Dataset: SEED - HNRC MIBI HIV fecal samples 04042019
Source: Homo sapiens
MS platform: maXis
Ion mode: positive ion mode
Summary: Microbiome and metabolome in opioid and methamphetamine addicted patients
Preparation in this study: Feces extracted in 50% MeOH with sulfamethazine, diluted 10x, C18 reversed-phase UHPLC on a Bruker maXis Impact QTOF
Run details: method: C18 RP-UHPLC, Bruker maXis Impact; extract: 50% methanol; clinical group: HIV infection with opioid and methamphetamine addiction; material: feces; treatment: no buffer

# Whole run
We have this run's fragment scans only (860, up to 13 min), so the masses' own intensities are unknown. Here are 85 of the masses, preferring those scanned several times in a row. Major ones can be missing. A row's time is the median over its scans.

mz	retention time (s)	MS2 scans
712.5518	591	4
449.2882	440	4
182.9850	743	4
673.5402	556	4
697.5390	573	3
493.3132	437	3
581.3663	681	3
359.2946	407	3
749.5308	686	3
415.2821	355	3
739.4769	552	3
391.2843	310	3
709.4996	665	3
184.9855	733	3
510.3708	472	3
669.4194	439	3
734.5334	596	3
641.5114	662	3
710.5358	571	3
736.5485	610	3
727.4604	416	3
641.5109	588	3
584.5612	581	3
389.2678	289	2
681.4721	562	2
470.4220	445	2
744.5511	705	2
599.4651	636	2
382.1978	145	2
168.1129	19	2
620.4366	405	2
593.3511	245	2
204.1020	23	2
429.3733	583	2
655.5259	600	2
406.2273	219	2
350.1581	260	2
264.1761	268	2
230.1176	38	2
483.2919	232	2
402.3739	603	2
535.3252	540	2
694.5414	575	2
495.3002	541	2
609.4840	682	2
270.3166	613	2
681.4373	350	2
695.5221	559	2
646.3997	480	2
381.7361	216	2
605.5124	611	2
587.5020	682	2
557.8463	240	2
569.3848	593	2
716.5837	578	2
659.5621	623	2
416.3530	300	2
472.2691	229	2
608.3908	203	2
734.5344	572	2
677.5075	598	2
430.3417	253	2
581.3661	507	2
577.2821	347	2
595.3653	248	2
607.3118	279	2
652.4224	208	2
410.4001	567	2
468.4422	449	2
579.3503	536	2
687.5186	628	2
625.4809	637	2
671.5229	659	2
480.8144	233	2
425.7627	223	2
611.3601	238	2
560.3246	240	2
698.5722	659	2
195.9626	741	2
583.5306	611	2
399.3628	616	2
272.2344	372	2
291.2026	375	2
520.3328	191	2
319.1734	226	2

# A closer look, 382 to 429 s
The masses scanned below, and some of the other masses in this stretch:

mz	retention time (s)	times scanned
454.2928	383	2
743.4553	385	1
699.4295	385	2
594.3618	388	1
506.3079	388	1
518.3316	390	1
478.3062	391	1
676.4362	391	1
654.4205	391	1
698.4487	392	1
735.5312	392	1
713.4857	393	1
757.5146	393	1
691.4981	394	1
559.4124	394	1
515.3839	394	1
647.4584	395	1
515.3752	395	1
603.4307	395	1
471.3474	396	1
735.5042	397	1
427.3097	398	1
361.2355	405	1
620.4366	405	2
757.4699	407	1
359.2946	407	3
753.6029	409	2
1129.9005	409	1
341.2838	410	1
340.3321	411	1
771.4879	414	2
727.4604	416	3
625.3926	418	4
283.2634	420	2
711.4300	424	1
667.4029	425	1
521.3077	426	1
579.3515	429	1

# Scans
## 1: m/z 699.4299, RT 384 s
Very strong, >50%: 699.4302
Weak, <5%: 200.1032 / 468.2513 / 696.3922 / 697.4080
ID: Composition C35H64NaO12+; not identified further. Another ion of the same compound would help confirm this.

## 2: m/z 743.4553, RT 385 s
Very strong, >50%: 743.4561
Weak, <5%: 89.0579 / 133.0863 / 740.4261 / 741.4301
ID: Ion formula probably C37H68NaO13+. Another ion of the same compound would help confirm this.

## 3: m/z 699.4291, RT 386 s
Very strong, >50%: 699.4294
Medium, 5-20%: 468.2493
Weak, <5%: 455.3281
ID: Composition C35H64NaO12+; not identified further. Another ion of the same compound would help confirm this.

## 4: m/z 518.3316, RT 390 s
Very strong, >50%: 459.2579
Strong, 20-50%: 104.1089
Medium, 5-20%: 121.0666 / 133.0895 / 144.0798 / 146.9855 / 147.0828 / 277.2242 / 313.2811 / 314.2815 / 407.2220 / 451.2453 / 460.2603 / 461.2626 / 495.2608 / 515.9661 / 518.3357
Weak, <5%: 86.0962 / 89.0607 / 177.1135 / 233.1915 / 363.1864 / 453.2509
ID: Mass differences fit C3H9N to 459.2579. Fragments with one fitting formula: 144.0798 C10H10N+.

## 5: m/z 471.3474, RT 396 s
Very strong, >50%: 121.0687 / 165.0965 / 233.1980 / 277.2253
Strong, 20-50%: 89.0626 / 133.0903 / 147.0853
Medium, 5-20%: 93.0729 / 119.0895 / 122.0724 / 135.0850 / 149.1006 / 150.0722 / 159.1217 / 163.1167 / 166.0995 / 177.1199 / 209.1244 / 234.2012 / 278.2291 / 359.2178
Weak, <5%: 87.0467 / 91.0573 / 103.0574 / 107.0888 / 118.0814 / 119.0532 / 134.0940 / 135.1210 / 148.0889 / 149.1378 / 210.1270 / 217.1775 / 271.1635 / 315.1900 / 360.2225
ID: Ion formula probably C30H47O4+. A better scan would help confirm this. Some main peaks are unassigned, so the spectrum may be mixed.

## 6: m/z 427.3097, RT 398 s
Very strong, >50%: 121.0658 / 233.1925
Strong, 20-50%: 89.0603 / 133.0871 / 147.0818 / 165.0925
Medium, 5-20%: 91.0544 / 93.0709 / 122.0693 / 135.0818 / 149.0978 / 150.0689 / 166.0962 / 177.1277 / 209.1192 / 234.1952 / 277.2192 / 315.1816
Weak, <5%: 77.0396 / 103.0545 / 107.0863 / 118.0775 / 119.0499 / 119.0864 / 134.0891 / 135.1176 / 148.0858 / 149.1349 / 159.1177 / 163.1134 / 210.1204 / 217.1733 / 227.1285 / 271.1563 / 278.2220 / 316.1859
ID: Fragments with one fitting formula: 91.0544 C7H7+, 89.0603 C4H9O2+.

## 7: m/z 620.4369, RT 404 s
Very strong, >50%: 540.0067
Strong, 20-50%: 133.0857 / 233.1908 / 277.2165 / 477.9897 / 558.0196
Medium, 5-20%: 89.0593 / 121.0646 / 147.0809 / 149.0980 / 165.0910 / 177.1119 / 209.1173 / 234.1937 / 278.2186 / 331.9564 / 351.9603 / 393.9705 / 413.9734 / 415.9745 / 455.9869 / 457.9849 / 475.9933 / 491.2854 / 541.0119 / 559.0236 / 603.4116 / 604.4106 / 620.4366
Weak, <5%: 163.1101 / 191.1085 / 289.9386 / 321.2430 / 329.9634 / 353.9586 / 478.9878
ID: Likely formula C32H58O10 ([M+NH4]+, ion C32H62NO10+). Some main peaks are unassigned, so the spectrum may be mixed.

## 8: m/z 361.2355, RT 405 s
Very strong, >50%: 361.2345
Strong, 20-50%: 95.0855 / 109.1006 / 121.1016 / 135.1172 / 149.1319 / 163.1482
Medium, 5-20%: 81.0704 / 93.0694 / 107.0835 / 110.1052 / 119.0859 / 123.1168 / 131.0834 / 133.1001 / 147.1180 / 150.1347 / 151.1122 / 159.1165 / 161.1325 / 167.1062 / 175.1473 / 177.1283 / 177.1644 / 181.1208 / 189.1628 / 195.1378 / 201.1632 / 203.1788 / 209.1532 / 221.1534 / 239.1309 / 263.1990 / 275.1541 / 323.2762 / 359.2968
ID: Likely formula C20H34O4 ([M+Na]+, ion C20H34NaO4+). Estimated probability 0.82.
Peak assignments: m/z 361.2345 C20H34NaO4+ (precursor); m/z 221.1534 C14H21O2+; m/z 209.1532 C13H21O2+; m/z 203.1788 C15H23+; m/z 201.1632 C15H21+; m/z 195.1378 C12H19O2+; m/z 189.1628 C14H21+; m/z 181.1208 C9H18NaO2+; m/z 177.1644 C13H21+; m/z 177.1283 C12H17O+; m/z 175.1473 C13H19+; m/z 167.1062 C10H15O2+; m/z 163.1482 C12H19+; m/z 161.1325 C12H17+; m/z 159.1165 C12H15+; m/z 151.1122 C10H15O+; m/z 149.1319 C11H17+; m/z 135.1172 C10H15+; m/z 123.1168 C9H15+; m/z 121.1016 C9H13+; m/z 119.0859 C9H11+; m/z 109.1006 C8H13+; m/z 95.0855 C7H11+; m/z 93.0694 C7H9+; m/z 81.0704 C6H9+
Candidates for C20H34O4 [M+Na]+, with the chance of each: 13% aphidicolin, CC1(CO)C(O)CCC2(C)C1CCC1CC3CC12CCC3(O)CO; 6% Kirenol, CC1(C(O)CO)C=C2CCC3C(C)(CO)CC(O)CC3(C)C2CC1; 81% not listed

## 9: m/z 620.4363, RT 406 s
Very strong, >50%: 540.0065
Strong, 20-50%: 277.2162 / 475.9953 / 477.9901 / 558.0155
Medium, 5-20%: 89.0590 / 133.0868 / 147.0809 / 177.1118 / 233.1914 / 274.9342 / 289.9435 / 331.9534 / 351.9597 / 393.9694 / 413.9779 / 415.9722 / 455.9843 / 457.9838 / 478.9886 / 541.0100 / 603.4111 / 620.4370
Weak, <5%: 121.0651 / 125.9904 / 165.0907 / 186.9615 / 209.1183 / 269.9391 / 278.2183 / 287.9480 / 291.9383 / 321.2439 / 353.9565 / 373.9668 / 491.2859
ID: Composition C32H62NO10+; not identified further. A better scan would help confirm this. Some main peaks are unassigned, so the spectrum may be mixed.

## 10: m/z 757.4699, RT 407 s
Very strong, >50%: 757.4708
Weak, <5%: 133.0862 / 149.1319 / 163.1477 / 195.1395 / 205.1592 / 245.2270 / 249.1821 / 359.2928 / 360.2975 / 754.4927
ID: Ion formula probably C38H70NaO13+. Another ion of the same compound would help confirm this. Estimated probability 0.76.
Peak assignments: m/z 757.4708 C38H70NaO13+ (precursor); m/z 249.1821 C14H26NaO2+; m/z 245.2270 C18H29+; m/z 205.1592 C14H21O+; m/z 163.1477 C12H19+; m/z 149.1319 C11H17+; m/z 133.0862 C6H13O3+

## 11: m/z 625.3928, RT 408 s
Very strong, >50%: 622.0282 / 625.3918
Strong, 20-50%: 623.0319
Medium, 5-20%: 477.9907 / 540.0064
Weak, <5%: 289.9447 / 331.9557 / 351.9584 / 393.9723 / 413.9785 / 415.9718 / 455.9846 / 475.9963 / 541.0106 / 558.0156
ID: Composition C32H58NaO10+; not identified further. Another ion of the same compound would help confirm this. Some main peaks are unassigned, so the spectrum may be mixed.

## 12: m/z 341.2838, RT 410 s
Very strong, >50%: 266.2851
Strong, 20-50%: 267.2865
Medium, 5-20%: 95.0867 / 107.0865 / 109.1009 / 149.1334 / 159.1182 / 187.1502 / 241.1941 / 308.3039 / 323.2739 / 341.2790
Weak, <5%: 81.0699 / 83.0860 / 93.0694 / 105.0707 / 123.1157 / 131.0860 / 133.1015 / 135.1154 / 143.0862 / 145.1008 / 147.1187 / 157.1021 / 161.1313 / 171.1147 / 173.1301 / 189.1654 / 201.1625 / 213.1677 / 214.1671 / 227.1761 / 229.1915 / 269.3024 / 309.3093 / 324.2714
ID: Ion formula probably C24H37O+. A better scan would help confirm this. Some main peaks are unassigned, so the spectrum may be mixed.

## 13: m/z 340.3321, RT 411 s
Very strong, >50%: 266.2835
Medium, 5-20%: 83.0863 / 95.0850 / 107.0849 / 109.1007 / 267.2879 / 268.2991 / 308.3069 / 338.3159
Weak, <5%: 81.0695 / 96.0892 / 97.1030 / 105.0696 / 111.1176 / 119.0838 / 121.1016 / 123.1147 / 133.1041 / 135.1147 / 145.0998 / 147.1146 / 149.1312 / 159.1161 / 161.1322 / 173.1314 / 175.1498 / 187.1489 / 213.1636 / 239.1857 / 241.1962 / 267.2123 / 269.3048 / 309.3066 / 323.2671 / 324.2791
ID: Tentative formulas, best first: C20H42N3O+, score 0.45. Mass differences fit CH4O to 308.3069. Fragments with one fitting formula: 109.1007 C8H13+, 107.0849 C8H11+, 95.0850 C7H11+, 83.0863 C6H11+.

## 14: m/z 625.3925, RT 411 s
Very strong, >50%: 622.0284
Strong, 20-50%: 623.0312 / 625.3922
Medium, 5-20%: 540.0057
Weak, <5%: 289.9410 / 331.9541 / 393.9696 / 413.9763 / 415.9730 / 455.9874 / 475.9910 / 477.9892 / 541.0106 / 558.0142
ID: Ion formula probably C32H58NaO10+. Another ion of the same compound would help confirm this. Some main peaks are unassigned, so the spectrum may be mixed.

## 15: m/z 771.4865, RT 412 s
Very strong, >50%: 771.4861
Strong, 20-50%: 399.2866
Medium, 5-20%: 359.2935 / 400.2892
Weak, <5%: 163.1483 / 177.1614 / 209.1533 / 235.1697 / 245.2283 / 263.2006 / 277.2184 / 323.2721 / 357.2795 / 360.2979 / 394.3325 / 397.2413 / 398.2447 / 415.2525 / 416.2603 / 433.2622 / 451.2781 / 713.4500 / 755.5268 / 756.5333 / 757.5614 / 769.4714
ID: Ion formula probably C39H72NaO13+. Another ion of the same compound would help confirm this. Estimated probability 0.72.
Peak assignments: m/z 771.4861 C39H72NaO13+ (precursor); m/z 415.2525 C18H39O10+; m/z 399.2866 C24H40NaO3+

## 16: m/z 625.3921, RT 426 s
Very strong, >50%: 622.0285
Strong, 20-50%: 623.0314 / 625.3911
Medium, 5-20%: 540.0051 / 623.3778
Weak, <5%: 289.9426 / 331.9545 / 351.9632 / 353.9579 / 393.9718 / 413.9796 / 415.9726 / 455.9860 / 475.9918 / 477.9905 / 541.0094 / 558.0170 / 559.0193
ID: Composition C32H58NaO10+; not identified further. Another ion of the same compound would help confirm this. Some main peaks are unassigned, so the spectrum may be mixed.

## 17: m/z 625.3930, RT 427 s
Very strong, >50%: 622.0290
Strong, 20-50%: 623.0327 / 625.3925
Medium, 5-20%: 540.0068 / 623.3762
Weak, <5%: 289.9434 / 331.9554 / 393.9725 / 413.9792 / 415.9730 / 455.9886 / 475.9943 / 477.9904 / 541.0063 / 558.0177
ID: Composition C32H58NaO10+; not identified further. Another ion of the same compound would help confirm this. Some main peaks are unassigned, so the spectrum may be mixed.

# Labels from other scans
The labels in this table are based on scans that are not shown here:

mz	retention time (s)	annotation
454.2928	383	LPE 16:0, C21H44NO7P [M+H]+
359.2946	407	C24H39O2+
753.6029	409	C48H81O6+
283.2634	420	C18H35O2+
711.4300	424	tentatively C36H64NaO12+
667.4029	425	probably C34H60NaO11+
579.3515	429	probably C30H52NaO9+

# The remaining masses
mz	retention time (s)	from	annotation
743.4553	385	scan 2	tentatively C37H68NaO13+
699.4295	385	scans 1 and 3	probably C35H64NaO12+
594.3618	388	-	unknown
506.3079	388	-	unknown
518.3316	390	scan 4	unknown
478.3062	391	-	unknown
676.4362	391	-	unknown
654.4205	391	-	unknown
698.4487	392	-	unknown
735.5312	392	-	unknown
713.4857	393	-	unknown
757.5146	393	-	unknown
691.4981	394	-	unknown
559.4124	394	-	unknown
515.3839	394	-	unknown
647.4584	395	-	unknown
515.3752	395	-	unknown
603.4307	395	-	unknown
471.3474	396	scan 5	tentatively C30H47O4+ (the spectrum may be mixed)
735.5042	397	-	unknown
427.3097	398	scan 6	unknown
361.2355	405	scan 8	probably C20H34O4 [M+Na]+
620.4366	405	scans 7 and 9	probably C32H58O10 [M+NH4]+ (the spectrum may be mixed)
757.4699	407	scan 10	tentatively C38H70NaO13+
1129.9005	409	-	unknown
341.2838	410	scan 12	tentatively C24H37O+ (the spectrum may be mixed)
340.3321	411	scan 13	unknown
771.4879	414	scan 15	tentatively C39H72NaO13+
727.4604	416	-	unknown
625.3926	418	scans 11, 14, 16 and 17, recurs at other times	probably C32H58NaO10+ (the spectrum may be mixed) (perhaps background, or a peak's tail)
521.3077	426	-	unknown